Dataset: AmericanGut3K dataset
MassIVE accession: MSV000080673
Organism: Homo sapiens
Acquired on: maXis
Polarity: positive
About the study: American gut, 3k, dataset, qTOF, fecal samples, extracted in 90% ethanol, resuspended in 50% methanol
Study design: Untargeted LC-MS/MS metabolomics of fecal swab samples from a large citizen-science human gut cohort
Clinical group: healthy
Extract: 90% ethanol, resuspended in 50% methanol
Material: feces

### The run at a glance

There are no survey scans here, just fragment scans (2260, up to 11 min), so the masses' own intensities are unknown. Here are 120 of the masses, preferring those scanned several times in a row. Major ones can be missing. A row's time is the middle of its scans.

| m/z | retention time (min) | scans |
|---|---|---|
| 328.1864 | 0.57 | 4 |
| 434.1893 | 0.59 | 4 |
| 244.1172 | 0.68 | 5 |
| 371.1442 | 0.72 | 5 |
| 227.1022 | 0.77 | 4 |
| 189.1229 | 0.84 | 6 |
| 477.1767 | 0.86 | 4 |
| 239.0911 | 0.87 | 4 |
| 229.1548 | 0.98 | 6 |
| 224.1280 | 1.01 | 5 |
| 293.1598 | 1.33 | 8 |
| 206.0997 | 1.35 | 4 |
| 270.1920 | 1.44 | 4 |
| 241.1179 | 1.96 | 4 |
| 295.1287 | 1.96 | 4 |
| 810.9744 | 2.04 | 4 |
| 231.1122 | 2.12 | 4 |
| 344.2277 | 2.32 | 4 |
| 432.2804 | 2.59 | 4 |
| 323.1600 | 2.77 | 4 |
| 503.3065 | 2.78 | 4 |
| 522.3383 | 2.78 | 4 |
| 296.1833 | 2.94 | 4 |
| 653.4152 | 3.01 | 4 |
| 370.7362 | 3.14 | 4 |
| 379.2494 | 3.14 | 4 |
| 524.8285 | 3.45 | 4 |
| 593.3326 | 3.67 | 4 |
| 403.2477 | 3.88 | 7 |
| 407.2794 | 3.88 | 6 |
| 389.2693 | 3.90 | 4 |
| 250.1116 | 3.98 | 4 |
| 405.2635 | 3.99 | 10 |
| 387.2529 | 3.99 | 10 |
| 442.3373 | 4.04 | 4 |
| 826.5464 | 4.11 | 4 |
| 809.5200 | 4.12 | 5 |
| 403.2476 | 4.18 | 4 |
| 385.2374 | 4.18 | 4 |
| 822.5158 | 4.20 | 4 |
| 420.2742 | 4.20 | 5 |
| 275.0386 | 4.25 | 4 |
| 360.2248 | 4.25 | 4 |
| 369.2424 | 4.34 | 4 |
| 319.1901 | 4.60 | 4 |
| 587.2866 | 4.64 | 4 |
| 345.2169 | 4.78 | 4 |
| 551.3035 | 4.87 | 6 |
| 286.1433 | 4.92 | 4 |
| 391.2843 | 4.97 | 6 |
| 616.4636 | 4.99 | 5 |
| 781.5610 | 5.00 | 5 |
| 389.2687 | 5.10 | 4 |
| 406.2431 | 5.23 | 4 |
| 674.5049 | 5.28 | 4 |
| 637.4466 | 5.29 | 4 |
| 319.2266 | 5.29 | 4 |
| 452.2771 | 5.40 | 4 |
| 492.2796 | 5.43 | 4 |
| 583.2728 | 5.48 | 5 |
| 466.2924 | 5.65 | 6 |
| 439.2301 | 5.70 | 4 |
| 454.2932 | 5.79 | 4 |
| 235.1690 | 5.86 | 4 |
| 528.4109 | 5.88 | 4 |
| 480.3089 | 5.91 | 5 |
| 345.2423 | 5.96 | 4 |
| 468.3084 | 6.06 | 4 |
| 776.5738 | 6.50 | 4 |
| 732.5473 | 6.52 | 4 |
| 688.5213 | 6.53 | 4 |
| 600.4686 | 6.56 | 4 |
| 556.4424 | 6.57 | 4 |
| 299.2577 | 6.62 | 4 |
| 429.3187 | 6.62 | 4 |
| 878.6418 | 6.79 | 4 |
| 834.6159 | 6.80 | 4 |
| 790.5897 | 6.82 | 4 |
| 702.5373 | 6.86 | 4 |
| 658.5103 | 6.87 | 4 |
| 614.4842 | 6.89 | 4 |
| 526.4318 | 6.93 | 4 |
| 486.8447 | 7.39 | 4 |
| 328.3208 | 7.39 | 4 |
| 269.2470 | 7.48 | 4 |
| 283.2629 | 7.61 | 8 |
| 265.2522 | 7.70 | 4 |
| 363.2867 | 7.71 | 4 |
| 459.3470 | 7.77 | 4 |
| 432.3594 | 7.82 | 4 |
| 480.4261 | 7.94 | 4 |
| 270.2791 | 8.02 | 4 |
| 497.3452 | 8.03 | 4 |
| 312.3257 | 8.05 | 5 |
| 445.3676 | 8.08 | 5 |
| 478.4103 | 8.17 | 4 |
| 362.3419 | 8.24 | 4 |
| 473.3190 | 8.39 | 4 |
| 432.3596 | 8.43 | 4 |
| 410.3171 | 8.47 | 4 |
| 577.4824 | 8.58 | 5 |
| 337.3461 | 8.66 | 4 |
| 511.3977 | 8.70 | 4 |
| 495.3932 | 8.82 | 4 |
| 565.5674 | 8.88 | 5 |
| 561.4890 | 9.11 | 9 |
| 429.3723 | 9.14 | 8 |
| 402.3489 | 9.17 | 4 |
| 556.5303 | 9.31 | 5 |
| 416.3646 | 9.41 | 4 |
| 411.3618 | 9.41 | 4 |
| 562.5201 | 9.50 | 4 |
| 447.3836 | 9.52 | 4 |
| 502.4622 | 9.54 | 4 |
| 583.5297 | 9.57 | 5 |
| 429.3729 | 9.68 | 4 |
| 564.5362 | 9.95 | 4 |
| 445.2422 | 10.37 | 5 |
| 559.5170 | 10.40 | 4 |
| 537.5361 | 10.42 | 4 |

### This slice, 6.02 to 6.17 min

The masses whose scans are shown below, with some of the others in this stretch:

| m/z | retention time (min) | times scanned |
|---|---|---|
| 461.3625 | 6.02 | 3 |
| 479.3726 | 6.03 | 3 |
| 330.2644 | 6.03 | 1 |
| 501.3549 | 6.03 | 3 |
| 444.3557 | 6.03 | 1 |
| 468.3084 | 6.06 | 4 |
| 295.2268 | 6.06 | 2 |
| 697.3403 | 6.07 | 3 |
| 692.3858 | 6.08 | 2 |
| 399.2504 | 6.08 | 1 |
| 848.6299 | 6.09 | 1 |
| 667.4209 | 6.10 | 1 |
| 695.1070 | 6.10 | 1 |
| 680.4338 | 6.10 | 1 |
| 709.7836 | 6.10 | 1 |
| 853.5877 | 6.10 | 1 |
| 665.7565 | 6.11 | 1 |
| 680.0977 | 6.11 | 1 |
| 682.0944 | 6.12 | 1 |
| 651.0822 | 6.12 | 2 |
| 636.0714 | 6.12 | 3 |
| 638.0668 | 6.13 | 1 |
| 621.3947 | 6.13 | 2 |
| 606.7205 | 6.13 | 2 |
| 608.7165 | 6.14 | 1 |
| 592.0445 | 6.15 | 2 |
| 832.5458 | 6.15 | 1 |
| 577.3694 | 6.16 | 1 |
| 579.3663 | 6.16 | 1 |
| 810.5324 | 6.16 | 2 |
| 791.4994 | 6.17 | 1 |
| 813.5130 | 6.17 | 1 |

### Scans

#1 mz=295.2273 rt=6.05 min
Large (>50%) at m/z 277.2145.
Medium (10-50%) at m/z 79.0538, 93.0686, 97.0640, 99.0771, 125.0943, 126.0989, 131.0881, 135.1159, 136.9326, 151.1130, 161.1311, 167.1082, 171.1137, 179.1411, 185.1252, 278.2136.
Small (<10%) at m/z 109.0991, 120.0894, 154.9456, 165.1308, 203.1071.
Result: The ion is C18H31O3+.

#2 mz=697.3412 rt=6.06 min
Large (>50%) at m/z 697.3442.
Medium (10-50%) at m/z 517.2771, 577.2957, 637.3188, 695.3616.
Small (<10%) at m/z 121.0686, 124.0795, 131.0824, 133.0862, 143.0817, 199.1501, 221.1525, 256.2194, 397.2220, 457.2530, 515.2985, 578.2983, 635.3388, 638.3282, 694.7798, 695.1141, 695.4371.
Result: Neutral losses: C2H4O2 to 637.3188, C6H12O6 to 517.2771. By mass alone: 133.0862 C6H13O3+. Commonly read as 133.0862 (polyethylene glycol unit), though other structures fit.

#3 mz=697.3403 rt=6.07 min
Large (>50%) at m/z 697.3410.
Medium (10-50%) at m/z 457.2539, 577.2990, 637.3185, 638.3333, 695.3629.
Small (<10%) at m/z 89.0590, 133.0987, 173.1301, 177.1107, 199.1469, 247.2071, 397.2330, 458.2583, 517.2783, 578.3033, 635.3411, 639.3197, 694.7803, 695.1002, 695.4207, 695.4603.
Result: Ion formula probably C33H54NaO14+.
Peaks: 89.0590 C4H9O2+; 199.1469 C15H19+; 397.2330 C23H34NaO4+; 457.2539 C25H38NaO6+; 517.2783 C27H42NaO8+ (C6H12O6 lost); 635.3411 C32H52NaO11+ (CH2O3 lost); 637.3185 C31H50NaO12+ (C2H4O2 lost); 697.3410 C33H54NaO14+ precursor

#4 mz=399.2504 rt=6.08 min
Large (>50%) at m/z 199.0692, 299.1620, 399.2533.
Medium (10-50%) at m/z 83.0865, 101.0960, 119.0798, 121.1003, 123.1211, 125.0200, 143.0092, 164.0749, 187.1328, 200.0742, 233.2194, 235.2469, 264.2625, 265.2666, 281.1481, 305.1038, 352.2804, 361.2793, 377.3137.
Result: By mass alone: 121.1003 C9H13+, 101.0960 C6H13O+.

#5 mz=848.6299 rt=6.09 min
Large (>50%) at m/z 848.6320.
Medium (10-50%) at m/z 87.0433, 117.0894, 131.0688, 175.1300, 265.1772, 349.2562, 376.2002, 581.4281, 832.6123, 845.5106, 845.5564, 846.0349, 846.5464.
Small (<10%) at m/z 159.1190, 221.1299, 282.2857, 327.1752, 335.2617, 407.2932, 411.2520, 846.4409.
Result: Ion formula probably C42H90NO15+. A better scan would help confirm this.

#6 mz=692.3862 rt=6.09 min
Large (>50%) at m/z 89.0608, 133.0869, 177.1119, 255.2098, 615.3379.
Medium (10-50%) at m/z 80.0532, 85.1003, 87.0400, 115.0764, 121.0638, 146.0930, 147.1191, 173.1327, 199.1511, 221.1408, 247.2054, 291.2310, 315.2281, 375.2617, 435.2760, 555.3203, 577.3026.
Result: Ion formula probably C33H58NO14+.

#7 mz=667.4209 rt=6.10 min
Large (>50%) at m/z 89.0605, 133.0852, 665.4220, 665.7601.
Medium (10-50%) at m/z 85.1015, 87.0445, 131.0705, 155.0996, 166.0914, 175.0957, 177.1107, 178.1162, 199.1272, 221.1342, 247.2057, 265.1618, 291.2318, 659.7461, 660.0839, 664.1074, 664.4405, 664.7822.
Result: By mass alone: 131.0705 C6H11O3+, 87.0445 C4H7O2+, 85.1015 C6H13+.

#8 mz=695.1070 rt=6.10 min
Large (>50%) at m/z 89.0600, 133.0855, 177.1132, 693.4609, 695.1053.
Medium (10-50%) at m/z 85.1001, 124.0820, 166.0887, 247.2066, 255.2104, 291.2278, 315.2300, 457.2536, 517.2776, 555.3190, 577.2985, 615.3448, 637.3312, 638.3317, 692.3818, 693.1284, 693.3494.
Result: By mass alone: 133.0855 C6H13O3+, 89.0600 C4H9O2+. Commonly read as 133.0855 (polyethylene glycol unit), 89.0600 (polyethylene glycol unit), though other structures fit.

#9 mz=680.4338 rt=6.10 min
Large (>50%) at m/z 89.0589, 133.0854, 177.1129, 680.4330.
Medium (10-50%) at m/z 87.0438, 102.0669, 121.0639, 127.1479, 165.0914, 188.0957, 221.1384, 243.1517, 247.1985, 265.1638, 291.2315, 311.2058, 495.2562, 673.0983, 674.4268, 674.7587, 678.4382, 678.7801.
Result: Ion formula probably C35H63NNaO10+. This ion alone may not settle the call.
Peaks: 87.0438 C4H7O2+; 121.0639 C8H9O+; 127.1479 C9H19+; 165.0914 C10H13O2+; 265.1638 C12H25O6+; 291.2315 C19H31O2+; 311.2058 C14H31O7+; 495.2562 C24H40NaO9+ (C11H23NO lost); 680.4330 C35H63NNaO10+ precursor

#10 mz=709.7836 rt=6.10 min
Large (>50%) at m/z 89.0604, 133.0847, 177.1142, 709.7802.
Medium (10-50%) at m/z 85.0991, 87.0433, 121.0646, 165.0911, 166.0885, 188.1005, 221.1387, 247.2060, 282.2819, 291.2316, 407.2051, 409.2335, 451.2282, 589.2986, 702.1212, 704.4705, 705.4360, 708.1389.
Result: By mass alone: 165.0911 C10H13O2+, 121.0646 C8H9O+, 87.0433 C4H7O2+.

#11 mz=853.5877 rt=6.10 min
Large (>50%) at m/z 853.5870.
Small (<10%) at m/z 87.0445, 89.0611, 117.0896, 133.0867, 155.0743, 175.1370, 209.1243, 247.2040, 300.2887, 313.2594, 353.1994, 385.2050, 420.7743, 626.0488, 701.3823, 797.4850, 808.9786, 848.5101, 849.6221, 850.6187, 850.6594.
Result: Ion formula probably C42H86NaO15+. This ion alone may not settle the call.

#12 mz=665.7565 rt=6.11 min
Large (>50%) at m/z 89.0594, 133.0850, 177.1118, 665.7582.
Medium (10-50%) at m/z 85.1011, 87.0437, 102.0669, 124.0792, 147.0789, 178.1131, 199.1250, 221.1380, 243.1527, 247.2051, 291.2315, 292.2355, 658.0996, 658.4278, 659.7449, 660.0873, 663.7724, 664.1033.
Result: By mass alone: 89.0594 C4H9O2+, 87.0437 C4H7O2+, 85.1011 C6H13+. Commonly read as 89.0594 (polyethylene glycol unit), though other structures fit.

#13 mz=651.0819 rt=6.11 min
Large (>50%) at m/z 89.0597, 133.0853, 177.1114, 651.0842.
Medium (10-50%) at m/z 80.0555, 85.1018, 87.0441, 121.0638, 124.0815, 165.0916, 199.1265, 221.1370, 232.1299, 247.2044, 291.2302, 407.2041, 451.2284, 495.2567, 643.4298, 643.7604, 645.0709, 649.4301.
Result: By mass alone: 89.0597 C4H9O2+, 87.0441 C4H7O2+. Commonly read as 89.0597 (polyethylene glycol unit), though other structures fit.

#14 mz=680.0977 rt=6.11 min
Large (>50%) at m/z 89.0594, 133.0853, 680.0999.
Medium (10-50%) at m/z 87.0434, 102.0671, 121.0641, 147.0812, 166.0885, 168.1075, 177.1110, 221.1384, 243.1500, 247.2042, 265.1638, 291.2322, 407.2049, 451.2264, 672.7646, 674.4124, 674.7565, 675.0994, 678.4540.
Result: By mass alone: 89.0594 C4H9O2+, 87.0434 C4H7O2+. Commonly read as 89.0594 (polyethylene glycol unit), though other structures fit.

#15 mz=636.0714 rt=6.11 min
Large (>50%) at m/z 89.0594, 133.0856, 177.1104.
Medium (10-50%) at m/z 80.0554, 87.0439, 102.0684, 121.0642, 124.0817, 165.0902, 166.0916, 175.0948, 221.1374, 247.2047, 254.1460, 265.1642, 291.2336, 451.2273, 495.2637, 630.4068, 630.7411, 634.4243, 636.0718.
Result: By mass alone: 133.0856 C6H13O3+, 89.0594 C4H9O2+, 87.0439 C4H7O2+. Commonly read as 133.0856 (polyethylene glycol unit), 89.0594 (polyethylene glycol unit), though other structures fit.

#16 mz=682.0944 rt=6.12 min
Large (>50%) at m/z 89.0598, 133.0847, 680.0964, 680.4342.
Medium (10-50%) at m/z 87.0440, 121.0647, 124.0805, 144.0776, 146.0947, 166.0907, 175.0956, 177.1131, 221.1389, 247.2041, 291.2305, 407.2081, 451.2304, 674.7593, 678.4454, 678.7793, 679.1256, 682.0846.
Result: By mass alone: 121.0647 C8H9O+, 89.0598 C4H9O2+, 87.0440 C4H7O2+. Commonly read as 89.0598 (polyethylene glycol unit), though other structures fit.

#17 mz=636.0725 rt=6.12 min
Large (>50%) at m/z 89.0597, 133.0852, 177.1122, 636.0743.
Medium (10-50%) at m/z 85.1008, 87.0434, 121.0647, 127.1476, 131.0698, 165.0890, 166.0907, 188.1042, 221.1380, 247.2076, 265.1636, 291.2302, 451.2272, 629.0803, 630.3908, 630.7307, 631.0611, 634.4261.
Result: By mass alone: 127.1476 C9H19+, 121.0647 C8H9O+, 89.0597 C4H9O2+, 87.0434 C4H7O2+, 85.1008 C6H13+. Commonly read as 89.0597 (polyethylene glycol unit), though other structures fit.

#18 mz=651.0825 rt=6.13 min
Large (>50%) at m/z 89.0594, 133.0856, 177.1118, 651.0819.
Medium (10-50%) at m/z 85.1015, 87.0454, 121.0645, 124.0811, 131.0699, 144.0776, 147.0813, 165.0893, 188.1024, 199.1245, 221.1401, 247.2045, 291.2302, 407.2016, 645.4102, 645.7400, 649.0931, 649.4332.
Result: By mass alone: 133.0856 C6H13O3+, 131.0699 C6H11O3+, 121.0645 C8H9O+, 89.0594 C4H9O2+, 85.1015 C6H13+. Commonly read as 133.0856 (polyethylene glycol unit), 89.0594 (polyethylene glycol unit), though other structures fit.

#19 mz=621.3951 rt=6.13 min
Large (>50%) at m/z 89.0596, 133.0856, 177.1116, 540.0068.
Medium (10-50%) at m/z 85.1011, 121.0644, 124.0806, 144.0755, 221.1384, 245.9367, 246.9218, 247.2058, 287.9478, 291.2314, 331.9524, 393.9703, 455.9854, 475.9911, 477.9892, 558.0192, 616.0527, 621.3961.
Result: By mass alone: 133.0856 C6H13O3+, 121.0644 C8H9O+, 89.0596 C4H9O2+, 85.1011 C6H13+. Commonly read as 133.0856 (polyethylene glycol unit), 89.0596 (polyethylene glycol unit), though other structures fit.

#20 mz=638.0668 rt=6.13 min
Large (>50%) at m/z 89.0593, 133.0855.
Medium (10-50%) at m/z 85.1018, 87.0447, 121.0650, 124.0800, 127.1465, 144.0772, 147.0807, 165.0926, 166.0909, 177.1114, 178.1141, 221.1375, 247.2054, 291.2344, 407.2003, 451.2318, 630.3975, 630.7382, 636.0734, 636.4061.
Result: By mass alone: 121.0650 C8H9O+, 89.0593 C4H9O2+. Commonly read as 89.0593 (polyethylene glycol unit), though other structures fit.

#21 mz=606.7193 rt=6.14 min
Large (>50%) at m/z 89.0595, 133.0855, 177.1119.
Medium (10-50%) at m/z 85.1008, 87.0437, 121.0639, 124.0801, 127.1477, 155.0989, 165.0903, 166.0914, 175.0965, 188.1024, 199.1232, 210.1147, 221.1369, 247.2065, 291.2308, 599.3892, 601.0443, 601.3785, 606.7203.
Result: By mass alone: 133.0855 C6H13O3+, 127.1477 C9H19+, 89.0595 C4H9O2+, 87.0437 C4H7O2+, 85.1008 C6H13+. Commonly read as 133.0855 (polyethylene glycol unit), 89.0595 (polyethylene glycol unit), though other structures fit.

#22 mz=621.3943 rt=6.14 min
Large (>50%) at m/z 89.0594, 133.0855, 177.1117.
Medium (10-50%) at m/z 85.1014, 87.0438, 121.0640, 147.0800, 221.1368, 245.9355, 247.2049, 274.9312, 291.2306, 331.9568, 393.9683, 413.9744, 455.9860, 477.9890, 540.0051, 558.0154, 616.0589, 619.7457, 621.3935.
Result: Tentative formulas, best first: C30H57N2O11+, score 0.12. By mass alone: 133.0855 C6H13O3+, 89.0594 C4H9O2+, 87.0438 C4H7O2+, 85.1014 C6H13+. Commonly read as 133.0855 (polyethylene glycol unit), 89.0594 (polyethylene glycol unit), though other structures fit.

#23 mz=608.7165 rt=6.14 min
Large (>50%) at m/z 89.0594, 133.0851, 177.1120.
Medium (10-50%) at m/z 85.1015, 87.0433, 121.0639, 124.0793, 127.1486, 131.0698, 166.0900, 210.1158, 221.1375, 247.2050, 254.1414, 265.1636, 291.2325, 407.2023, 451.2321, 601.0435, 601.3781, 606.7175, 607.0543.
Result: By mass alone: 127.1486 C9H19+, 89.0594 C4H9O2+, 87.0433 C4H7O2+, 85.1015 C6H13+. Commonly read as 89.0594 (polyethylene glycol unit), though other structures fit.

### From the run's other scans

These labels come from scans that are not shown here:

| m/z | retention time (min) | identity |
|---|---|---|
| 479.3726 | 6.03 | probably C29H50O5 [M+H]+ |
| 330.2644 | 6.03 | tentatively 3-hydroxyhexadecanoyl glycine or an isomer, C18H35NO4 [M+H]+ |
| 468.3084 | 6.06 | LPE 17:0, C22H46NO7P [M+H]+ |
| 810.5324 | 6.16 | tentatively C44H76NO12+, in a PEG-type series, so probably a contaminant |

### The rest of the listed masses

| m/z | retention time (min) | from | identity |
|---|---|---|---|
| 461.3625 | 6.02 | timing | probably [M+H-H2O]+ of the molecule that gives 479.3726 (C29H50O5) |
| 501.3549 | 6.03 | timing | probably [M+Na]+ of the molecule that gives 479.3726 (C29H50O5) |
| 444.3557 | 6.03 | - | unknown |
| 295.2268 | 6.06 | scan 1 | probably C18H31O3+ |
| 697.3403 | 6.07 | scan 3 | tentatively C33H54NaO14+ |
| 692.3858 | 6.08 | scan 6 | tentatively C33H58NO14+ |
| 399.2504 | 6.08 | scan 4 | unknown |
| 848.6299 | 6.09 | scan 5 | tentatively C42H90NO15+ |
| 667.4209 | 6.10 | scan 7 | unknown |
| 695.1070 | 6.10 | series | probably a PEG-type polymer or detergent, one of a series with steps of C2H4O |
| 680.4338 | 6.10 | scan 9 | tentatively C35H63NNaO10+, in a PEG-type series, so probably a contaminant |
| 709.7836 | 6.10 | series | probably a PEG-type polymer or detergent, one of a series with steps of C2H4O |
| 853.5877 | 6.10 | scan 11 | tentatively C42H86NaO15+ |
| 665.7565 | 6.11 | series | probably a PEG-type polymer or detergent, one of a series with steps of C2H4O |
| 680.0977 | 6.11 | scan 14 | unknown |
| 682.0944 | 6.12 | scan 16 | unknown |
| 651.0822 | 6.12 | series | probably a PEG-type polymer or detergent, one of a series with steps of C2H4O |
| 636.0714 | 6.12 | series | probably a PEG-type polymer or detergent, one of a series with steps of C2H4O |
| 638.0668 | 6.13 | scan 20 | unknown |
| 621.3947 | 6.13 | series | probably a PEG-type polymer or detergent, one of a series with steps of C2H4O |
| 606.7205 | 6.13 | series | probably a PEG-type polymer or detergent, one of a series with steps of C2H4O |
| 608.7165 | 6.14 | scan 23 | unknown |
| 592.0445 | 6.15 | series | probably a PEG-type polymer or detergent, one of a series with steps of C2H4O |
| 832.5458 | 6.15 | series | probably a PEG-type polymer or detergent, one of a series with steps of C2H4O |
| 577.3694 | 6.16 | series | probably a PEG-type polymer or detergent, one of a series with steps of C2H4O |
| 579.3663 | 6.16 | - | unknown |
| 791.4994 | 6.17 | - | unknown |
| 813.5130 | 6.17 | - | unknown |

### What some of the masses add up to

- At 6.03 min, 3 masses probably come from one molecule, C29H50O5: 479.3726 [M+H]+, 501.3549 [M+Na]+ and 461.3625 [M+H-H2O]+.